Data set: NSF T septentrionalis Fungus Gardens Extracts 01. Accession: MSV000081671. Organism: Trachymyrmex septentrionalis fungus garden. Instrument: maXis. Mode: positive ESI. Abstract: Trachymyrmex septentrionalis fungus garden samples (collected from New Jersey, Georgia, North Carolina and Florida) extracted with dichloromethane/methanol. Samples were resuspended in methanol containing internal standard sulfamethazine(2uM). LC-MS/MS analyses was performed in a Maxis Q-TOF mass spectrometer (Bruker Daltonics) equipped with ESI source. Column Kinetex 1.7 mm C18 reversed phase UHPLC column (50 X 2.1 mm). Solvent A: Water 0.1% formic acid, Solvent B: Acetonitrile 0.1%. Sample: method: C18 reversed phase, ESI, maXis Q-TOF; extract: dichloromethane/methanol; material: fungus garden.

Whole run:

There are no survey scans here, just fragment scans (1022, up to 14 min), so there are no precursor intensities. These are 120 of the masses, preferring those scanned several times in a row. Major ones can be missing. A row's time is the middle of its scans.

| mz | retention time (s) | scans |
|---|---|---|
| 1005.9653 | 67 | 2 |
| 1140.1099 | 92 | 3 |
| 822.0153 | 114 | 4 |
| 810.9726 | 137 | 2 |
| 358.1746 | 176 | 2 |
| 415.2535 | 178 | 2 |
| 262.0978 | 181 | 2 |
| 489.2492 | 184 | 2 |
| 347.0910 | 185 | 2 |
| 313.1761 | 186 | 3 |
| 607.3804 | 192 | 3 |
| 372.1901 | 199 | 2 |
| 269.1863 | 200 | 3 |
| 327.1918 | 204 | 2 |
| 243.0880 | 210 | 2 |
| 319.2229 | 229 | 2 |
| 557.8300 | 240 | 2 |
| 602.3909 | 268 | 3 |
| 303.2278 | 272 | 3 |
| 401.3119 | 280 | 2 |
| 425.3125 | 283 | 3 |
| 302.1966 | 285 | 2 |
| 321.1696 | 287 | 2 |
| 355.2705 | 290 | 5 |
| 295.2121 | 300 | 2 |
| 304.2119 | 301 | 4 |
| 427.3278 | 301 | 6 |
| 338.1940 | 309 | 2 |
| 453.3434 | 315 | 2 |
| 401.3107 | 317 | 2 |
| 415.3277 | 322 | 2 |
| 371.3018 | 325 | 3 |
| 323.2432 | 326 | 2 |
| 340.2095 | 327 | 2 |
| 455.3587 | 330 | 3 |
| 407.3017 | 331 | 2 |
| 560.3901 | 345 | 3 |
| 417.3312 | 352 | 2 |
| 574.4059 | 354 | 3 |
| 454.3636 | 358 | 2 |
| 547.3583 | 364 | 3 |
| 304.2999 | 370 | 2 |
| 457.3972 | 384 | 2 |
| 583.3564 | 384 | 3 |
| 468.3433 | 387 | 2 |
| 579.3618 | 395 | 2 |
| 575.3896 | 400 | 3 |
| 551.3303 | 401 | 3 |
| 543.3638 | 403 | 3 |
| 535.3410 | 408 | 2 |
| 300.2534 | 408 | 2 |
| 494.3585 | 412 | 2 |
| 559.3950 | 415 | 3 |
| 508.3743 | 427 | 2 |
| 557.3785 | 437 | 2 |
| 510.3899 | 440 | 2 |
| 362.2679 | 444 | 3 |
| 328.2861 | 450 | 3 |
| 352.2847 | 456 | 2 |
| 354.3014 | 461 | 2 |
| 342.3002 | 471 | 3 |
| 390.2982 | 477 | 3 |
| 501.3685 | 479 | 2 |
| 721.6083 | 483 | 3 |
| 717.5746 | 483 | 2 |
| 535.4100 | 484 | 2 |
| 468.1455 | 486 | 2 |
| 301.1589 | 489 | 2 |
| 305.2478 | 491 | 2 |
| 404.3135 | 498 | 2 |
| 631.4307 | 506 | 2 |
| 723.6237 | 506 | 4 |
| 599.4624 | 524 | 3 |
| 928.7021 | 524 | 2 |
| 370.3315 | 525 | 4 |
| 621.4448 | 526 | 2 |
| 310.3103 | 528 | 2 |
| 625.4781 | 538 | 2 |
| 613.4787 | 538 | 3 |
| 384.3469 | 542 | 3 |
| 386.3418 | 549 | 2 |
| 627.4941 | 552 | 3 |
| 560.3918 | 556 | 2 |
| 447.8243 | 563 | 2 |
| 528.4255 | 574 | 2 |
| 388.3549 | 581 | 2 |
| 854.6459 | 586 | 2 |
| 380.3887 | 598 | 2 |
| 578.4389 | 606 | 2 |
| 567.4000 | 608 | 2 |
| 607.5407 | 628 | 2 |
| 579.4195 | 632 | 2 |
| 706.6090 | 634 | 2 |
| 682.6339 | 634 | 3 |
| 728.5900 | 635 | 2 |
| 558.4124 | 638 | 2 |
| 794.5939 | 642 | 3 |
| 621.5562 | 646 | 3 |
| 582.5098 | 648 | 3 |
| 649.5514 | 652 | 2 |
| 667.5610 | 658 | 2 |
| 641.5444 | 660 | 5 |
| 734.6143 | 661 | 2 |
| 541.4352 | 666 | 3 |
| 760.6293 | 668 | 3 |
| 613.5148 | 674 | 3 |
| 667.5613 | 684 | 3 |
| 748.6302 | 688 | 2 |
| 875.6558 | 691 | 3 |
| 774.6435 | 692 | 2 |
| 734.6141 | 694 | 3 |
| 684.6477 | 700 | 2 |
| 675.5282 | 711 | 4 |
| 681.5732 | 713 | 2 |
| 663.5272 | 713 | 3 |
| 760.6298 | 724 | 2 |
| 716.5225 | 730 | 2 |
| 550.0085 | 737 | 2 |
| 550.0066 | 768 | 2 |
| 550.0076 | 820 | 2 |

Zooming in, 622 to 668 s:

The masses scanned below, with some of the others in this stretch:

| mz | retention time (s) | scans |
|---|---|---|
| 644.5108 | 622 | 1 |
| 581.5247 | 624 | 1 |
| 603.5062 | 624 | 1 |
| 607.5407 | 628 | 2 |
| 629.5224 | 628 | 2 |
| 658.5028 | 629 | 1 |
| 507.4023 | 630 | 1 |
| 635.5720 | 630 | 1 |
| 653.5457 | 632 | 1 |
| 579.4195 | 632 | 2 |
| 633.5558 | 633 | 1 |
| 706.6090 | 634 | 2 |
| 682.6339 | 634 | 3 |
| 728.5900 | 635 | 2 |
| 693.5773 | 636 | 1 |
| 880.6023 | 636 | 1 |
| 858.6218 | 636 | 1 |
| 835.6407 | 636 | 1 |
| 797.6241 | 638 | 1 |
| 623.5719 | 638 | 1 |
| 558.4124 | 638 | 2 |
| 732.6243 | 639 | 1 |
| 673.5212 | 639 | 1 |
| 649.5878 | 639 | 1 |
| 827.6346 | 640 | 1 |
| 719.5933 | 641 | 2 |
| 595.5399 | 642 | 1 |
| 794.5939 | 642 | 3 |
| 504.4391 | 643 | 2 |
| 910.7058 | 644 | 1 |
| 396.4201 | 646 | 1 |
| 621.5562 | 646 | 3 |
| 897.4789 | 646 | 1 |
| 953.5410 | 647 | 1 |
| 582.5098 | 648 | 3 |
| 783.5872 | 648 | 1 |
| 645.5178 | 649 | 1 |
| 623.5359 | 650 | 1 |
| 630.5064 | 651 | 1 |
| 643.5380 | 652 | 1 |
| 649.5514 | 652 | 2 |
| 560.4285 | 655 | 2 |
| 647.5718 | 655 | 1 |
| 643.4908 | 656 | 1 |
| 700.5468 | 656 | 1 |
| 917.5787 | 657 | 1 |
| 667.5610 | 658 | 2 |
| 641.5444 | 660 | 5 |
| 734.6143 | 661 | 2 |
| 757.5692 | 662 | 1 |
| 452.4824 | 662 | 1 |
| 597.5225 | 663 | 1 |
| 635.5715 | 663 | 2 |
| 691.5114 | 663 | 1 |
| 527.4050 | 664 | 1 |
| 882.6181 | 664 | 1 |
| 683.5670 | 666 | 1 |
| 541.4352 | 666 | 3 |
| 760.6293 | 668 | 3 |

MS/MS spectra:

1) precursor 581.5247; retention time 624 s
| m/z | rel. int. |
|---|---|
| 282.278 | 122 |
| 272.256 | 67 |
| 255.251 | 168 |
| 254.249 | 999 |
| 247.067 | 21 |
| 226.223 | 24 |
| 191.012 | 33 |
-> Ranked ion formulas (unconfirmed): C35H69N2O4+ 0.49. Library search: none.

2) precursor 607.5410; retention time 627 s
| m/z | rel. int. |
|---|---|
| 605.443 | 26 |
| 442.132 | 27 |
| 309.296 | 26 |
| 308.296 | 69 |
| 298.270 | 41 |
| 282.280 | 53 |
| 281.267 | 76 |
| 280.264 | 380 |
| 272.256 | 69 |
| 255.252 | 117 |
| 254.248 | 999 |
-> Ranked ion formulas (unconfirmed): C37H71N2O4+ 0.32. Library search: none.

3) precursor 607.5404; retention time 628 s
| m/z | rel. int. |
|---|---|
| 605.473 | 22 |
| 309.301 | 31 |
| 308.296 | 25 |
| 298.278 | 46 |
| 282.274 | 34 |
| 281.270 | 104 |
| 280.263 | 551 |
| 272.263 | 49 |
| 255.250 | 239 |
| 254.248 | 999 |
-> Best ion formula, uncertain: C37H71N2O4+. Another ion of the same compound would help confirm this.
Peak formulas, by exact mass:
- 280.263 C18H34NO+
- 254.248 C16H32NO+

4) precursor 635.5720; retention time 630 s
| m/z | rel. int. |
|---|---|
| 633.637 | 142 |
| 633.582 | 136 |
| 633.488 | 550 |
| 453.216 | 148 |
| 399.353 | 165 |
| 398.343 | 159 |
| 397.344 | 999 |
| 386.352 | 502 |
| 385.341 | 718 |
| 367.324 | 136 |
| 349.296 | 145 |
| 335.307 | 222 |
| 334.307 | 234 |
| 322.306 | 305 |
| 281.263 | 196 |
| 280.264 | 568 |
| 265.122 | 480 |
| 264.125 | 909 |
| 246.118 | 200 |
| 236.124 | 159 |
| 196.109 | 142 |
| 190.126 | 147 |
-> Best ion formula, uncertain: C39H75N2O4+. This scan alone may not settle the call.

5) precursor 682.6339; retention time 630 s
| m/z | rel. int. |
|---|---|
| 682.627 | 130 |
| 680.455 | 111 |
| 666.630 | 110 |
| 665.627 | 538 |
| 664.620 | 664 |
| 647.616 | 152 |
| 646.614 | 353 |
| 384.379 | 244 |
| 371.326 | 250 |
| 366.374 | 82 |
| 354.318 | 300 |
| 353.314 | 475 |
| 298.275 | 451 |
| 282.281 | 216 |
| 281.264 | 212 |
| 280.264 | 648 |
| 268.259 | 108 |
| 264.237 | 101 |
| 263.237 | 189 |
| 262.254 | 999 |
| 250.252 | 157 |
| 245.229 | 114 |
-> Ion C42H84NO5+, likely [M+H]+ of C42H83NO5; structure open.

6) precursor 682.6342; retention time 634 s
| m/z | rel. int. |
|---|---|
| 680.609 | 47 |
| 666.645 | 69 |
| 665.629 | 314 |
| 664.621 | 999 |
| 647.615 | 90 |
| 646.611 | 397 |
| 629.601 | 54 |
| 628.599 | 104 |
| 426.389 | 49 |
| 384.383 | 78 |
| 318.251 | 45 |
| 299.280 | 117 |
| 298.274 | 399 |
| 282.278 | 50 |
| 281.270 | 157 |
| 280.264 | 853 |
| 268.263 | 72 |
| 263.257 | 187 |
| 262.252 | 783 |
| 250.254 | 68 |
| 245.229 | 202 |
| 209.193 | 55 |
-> Ion C42H84NO5+, likely [M+H]+ of C42H83NO5; structure open. Class: Sphingolipids.
Peak formulas, by exact mass:
- 664.621 C42H82NO4+ loss of H2O
- 646.611 C42H80NO3+ loss of 2 H2O
- 384.383 C24H50NO2+
- 298.274 C18H36NO2+
- 282.278 C18H36NO+
- 280.264 C18H34NO+
- 268.263 C17H34NO+
- 262.252 C18H32N+
- 250.254 C17H32N+

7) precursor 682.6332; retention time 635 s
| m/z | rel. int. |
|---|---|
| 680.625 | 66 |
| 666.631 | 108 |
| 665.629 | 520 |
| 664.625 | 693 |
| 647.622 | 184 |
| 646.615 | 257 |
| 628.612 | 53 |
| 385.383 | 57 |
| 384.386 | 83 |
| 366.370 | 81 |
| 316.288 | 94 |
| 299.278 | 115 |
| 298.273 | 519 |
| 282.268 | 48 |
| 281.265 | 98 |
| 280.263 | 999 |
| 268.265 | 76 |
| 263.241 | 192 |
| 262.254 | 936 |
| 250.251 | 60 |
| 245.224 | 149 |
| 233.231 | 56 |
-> Ion C42H84NO5+, likely [M+H]+ of C42H83NO5; structure open. Class: Sphingolipids.
Peak formulas, by exact mass:
- 664.625 C42H82NO4+ loss of H2O
- 646.615 C42H80NO3+ loss of 2 H2O
- 298.273 C18H36NO2+
- 280.263 C18H34NO+
- 262.254 C18H32N+

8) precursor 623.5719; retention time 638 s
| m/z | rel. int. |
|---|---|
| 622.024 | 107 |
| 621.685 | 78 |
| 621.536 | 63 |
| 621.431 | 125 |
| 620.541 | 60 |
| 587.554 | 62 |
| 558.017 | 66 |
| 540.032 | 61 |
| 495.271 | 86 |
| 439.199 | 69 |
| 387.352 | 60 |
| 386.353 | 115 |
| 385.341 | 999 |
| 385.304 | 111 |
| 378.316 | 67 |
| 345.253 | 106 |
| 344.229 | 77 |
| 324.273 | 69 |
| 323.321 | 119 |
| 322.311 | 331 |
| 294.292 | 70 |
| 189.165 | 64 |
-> [M+H]+ of C38H74N2O4; a weak lead is 2,6-bis(hexadecanoylamino)hexanoic acid, CCCCCCCCCCCCCCCC(=O)NCCCCC(NC(=O)CCCCCCCCCCCCCCC)C(=O)O or something close to it.
Peak formulas, by exact mass:
- 385.341 C22H45N2O3+
- 385.304 C21H41N2O4+
- 322.311 C21H40NO+

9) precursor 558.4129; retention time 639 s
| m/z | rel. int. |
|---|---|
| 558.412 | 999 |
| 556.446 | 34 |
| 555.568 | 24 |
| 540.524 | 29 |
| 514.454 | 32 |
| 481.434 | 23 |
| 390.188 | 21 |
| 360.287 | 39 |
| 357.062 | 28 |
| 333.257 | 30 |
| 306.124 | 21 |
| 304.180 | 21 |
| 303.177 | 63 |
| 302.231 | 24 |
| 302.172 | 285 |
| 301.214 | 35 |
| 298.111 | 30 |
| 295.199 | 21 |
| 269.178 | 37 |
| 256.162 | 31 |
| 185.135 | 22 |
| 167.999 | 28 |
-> Best ion formula, uncertain: C32H57NNaO5+.
Peak formulas, by exact mass:
- 558.412 C32H57NNaO5+ (precursor)
- 360.287 C21H39NNaO2+
- 302.231 C16H32NO4+
- 302.172 C16H25NNaO3+
- 301.214 C18H30NaO2+
- 269.178 C18H23NO+•

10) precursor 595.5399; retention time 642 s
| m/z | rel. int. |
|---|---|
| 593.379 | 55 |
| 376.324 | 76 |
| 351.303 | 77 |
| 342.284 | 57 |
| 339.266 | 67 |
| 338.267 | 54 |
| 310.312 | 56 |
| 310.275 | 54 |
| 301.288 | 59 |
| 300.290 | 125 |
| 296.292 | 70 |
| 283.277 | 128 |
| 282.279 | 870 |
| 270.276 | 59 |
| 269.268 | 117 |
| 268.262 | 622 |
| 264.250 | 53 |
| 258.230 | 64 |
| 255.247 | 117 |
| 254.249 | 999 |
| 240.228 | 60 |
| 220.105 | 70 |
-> Probably Cer 36:3;O3, C36H67NO4, as [M+NH4]+.
Peak formulas, by exact mass:
- 338.267 C20H36NO3+
- 310.275 C19H36NO2+
- 301.288 C22H37+
- 300.290 C18H38NO2+
- 282.279 C18H36NO+
- 268.262 C17H34NO+
- 254.249 C16H32NO+

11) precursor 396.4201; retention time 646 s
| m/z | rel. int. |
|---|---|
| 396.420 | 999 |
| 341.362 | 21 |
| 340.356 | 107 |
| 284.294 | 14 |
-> Ion C26H54NO+, likely [M+H]+ of C26H53NO; structure open. Class: Fatty Acyls.
Peak formulas, by exact mass:
- 396.420 C26H54NO+ (precursor)
- 340.356 C22H46NO+ loss of C4H8
- 284.294 C18H38NO+
Structure candidates for C26H53NO [M+H]+, most likely first:
- N,N-dibutyloctadecanamide, CCCCCCCCCCCCCCCCCC(=O)N(CCCC)CCCC (9%)
- N,N-bis(2-methylpropyl)octadecanamide, CCCCCCCCCCCCCCCCCC(=O)N(CC(C)C)CC(C)C (3%)
- none of these (88%)

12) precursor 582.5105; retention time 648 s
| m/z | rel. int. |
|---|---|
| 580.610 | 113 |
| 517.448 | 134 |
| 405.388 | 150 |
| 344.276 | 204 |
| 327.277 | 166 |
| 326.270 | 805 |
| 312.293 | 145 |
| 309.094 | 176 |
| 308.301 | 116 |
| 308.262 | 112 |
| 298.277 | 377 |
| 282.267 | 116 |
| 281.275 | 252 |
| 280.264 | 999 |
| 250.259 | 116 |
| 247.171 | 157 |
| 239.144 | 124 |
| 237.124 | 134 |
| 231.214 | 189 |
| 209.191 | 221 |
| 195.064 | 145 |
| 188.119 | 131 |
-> Best ion formula, uncertain: C35H68NO5+. This scan alone may not settle the call.

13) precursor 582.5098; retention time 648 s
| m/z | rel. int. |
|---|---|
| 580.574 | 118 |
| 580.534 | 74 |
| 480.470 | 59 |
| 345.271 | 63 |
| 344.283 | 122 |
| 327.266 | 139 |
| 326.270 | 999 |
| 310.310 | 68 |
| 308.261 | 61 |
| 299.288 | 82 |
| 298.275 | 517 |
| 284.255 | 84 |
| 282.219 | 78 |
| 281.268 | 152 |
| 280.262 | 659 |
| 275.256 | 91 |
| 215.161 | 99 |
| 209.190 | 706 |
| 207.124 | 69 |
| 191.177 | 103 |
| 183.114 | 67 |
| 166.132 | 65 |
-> Best ion formula, uncertain: C35H68NO5+.
Peak formulas, by exact mass:
- 326.270 C19H36NO3+
- 310.310 C20H40NO+
- 298.275 C18H36NO2+
- 280.262 C18H34NO+
- 209.190 C14H25O+

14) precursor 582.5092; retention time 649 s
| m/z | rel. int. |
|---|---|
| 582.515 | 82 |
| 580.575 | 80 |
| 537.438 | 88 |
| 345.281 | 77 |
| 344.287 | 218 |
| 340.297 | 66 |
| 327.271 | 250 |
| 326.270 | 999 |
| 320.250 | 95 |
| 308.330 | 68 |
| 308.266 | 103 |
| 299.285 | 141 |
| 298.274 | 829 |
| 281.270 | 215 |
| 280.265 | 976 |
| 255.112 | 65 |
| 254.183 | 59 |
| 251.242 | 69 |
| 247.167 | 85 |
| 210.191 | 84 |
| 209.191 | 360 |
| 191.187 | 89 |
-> Best ion formula, uncertain: C35H68NO5+.
Peak formulas, by exact mass:
- 582.515 C35H68NO5+ (precursor)
- 308.330 C21H42N+
- 298.274 C18H36NO2+
- 280.265 C18H34NO+
- 209.191 C14H25O+

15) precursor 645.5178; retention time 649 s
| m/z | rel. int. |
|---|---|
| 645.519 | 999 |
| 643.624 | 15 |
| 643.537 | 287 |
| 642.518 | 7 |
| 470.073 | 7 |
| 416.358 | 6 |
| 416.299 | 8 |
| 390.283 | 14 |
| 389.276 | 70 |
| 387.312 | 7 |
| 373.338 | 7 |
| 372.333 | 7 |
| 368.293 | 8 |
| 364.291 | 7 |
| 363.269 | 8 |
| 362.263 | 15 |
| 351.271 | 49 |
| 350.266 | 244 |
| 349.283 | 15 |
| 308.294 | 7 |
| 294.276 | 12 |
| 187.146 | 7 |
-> Best ion formula, uncertain: C37H70N2NaO5+. Another ion of the same compound would help confirm this.

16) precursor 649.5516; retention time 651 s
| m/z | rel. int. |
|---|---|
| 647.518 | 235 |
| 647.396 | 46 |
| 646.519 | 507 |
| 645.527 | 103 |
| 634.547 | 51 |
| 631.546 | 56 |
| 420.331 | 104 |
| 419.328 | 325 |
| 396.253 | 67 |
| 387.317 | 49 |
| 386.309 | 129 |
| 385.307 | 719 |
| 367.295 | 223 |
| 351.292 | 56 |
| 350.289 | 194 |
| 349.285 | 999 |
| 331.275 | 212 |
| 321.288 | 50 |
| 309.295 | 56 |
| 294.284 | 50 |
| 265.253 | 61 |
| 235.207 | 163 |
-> Ion C39H73N2O5+, likely [M+H]+ of C39H72N2O5; structure open.
Peak formulas, by exact mass:
- 419.328 C25H43N2O3+
- 385.307 C21H41N2O4+
- 367.295 C21H39N2O3+
- 349.285 C21H37N2O2+
- 331.275 C21H35N2O+
- 265.253 C18H33O+

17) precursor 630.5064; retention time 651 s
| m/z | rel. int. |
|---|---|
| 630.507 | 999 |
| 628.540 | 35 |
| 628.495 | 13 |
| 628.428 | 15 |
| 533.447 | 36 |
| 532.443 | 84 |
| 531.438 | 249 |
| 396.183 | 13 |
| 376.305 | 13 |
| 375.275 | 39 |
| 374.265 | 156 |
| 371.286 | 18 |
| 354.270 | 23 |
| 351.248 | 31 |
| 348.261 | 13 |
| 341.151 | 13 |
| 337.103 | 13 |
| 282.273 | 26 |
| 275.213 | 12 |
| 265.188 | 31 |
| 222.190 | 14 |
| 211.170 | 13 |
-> Best ion formula, uncertain: C37H69NNaO5+. Class: Carboxylic acids and derivatives.
Peak formulas, by exact mass:
- 630.507 C37H69NNaO5+ (precursor)
- 376.305 C20H42NO5+
- 374.265 C21H37NNaO3+
Structure candidates for C37H69NO5 [M+Na]+, most likely first:
- CCCCCCCCCCCCCCCC(=O)OC1CC(C(=O)O)N(C(=O)CCCCCCCCCCCCCCC)C1 (38%)
- none of these (62%)

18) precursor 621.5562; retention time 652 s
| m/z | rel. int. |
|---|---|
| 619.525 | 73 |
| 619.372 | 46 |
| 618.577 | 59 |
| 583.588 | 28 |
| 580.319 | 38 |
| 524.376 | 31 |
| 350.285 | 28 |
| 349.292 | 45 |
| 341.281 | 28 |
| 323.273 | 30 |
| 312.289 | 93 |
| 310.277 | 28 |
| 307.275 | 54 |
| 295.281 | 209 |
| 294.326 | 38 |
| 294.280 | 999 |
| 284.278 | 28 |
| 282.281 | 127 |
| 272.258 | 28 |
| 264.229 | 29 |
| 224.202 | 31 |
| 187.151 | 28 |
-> A weak lead: Cer 38:4;O3, C38H69NO4, [M+NH4]+.
Peak formulas, by exact mass:
- 312.289 C19H38NO2+
- 307.275 C19H35N2O+
- 294.280 C19H36NO+

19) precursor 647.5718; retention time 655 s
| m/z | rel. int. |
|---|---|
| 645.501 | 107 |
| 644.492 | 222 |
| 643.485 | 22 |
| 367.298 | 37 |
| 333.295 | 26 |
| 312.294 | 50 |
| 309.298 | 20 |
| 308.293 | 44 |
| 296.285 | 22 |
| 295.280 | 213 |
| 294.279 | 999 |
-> Best ion formula, uncertain: C40H75N2O4+. Another ion of the same compound would help confirm this.
Peak formulas, by exact mass:
- 294.279 C19H36NO+

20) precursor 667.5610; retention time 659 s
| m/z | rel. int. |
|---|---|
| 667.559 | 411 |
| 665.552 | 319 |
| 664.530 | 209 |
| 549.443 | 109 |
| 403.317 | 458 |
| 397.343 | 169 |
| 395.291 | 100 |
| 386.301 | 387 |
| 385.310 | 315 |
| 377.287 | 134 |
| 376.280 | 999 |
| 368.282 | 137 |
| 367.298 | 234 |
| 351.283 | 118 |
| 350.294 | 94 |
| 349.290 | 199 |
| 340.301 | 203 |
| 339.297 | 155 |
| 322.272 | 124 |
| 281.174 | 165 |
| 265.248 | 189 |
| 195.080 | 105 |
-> Ion C39H75N2O6+, likely [M+H]+ of C39H74N2O6; structure open. This scan alone may not settle the call.
Peak formulas, by exact mass:
- 403.317 C21H43N2O5+
- 397.343 C23H45N2O3+
- 395.291 C22H39N2O4+
- 349.290 C26H37+
- 340.301 C24H38N+
- 322.272 C20H36NO2+
- 281.174 C16H25O4+
- 195.080 C14H11O+

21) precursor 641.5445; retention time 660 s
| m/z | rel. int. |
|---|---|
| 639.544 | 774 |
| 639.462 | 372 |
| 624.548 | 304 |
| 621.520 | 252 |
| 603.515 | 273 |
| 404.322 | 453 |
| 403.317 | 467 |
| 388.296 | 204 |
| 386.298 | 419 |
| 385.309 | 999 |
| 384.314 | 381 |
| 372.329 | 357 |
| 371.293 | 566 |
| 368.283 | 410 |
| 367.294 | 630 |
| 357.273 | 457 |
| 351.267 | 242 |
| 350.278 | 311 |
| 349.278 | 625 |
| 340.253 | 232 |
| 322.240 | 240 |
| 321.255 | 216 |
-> Best ion formula, uncertain: C37H73N2O6+. This scan alone may not settle the call.

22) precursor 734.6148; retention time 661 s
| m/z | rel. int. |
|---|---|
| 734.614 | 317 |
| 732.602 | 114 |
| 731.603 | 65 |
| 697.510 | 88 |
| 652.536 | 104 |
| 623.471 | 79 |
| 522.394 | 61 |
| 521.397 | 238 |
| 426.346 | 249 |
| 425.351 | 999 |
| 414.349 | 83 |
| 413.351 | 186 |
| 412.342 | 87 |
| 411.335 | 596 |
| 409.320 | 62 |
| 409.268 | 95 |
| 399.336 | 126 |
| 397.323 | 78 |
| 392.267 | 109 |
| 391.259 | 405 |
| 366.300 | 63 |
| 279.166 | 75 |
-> Ranked ion formulas (unconfirmed): C40H85N3O6P+ 0.11. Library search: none.

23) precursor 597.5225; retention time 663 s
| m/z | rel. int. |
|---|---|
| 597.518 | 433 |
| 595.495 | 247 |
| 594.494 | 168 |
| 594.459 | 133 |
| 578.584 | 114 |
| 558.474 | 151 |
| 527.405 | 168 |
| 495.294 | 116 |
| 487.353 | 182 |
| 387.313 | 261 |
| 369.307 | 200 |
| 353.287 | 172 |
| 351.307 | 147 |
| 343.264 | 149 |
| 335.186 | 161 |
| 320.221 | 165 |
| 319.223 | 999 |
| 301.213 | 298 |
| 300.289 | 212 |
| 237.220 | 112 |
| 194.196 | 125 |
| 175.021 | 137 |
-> Best ion formula, uncertain: C35H69N2O5+. This scan alone may not settle the call.

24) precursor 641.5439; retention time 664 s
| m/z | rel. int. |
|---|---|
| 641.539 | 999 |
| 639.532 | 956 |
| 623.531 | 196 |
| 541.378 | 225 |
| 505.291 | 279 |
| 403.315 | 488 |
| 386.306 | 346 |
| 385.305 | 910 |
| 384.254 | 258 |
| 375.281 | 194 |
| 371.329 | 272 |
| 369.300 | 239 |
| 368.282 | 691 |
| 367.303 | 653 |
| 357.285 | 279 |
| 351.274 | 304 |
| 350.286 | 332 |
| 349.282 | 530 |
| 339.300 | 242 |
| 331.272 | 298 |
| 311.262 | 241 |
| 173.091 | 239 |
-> Ranked ion formulas (unconfirmed): C37H73N2O6+ 0.23. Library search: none.

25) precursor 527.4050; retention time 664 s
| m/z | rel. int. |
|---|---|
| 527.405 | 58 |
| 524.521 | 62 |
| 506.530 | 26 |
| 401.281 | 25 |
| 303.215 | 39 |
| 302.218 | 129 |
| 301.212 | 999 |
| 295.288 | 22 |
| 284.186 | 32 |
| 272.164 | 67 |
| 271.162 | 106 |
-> Ranked ion formulas (unconfirmed): C29H55N2O6+ 0.17. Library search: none.

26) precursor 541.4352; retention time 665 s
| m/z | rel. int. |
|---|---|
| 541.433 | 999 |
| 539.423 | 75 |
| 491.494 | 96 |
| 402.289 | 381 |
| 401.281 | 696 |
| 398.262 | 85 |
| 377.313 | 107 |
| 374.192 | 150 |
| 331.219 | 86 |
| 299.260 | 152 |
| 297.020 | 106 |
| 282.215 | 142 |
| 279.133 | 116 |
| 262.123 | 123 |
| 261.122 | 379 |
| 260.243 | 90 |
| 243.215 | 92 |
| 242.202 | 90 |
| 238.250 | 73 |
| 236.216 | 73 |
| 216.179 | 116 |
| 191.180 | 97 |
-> Best ion formula, uncertain: C30H63NaO4P+. This scan alone may not settle the call.

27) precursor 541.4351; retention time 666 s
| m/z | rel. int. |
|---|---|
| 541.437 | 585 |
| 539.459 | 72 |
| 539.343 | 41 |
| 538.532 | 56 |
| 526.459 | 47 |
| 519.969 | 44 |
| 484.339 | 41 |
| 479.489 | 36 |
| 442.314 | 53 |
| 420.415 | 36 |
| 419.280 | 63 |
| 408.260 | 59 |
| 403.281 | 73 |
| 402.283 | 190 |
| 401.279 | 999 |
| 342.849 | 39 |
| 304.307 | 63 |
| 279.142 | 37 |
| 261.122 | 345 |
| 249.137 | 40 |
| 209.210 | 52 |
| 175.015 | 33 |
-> Best ion formula, uncertain: C30H63NaO4P+. This scan alone may not settle the call.
Peak formulas, by exact mass:
- 541.437 C30H63NaO4P+ (precursor)
- 401.279 C20H43NaO4P+
- 261.122 C10H23NaO4P+

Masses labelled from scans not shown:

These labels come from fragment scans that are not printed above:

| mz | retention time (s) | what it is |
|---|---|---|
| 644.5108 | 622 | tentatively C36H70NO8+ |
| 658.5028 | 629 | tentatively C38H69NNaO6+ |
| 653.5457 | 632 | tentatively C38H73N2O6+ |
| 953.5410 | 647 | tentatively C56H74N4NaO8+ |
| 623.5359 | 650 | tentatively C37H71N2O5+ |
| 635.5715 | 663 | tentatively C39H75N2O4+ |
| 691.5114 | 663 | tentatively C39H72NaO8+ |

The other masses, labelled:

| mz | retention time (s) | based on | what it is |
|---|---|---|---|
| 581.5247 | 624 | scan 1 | unassigned |
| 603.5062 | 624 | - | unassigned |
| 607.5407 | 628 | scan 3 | tentatively C37H71N2O4+ |
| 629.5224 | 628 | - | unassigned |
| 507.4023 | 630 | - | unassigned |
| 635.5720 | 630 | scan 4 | tentatively C39H75N2O4+ |
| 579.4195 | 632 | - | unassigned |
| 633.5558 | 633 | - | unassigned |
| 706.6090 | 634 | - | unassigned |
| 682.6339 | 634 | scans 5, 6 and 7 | probably C42H83NO5 [M+H]+ |
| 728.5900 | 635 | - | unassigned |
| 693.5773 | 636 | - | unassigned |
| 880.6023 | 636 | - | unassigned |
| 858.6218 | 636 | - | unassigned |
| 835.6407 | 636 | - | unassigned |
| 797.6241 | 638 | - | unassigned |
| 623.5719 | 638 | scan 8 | tentatively 2,6-bis(hexadecanoylamino)hexanoic acid or an isomer, C38H74N2O4 [M+H]+ |
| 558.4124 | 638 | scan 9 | tentatively C32H57NNaO5+ |
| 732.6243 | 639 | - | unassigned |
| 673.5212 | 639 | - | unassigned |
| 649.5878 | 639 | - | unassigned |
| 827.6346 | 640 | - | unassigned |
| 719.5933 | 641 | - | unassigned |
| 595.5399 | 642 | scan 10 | likely Cer 36:3;O3, C36H67NO4 [M+NH4]+ |
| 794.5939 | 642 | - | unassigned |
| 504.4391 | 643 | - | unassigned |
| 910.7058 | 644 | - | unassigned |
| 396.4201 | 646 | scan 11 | probably C26H53NO [M+H]+ |
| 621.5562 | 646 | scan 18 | tentatively Cer 38:4;O3, C38H69NO4 [M+NH4]+ |
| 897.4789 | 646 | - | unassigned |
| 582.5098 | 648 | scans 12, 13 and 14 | tentatively C35H68NO5+ |
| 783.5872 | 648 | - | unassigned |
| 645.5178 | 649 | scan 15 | tentatively C37H70N2NaO5+ |
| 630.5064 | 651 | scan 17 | tentatively C37H69NNaO5+ |
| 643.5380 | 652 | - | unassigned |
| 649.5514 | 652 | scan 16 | probably C39H72N2O5 [M+H]+ |
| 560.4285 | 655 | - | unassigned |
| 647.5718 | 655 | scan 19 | tentatively C40H75N2O4+ |
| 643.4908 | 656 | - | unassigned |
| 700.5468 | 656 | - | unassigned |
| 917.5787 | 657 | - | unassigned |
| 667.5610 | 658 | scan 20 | probably C39H74N2O6 [M+H]+ |
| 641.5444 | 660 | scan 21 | tentatively C37H73N2O6+ |
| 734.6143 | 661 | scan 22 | unassigned |
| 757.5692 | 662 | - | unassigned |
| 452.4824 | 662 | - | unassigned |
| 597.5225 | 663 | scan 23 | tentatively C35H69N2O5+ |
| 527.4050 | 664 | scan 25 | unassigned |
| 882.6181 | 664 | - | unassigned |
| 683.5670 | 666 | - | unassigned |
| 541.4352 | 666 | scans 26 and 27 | tentatively C30H63NaO4P+ |
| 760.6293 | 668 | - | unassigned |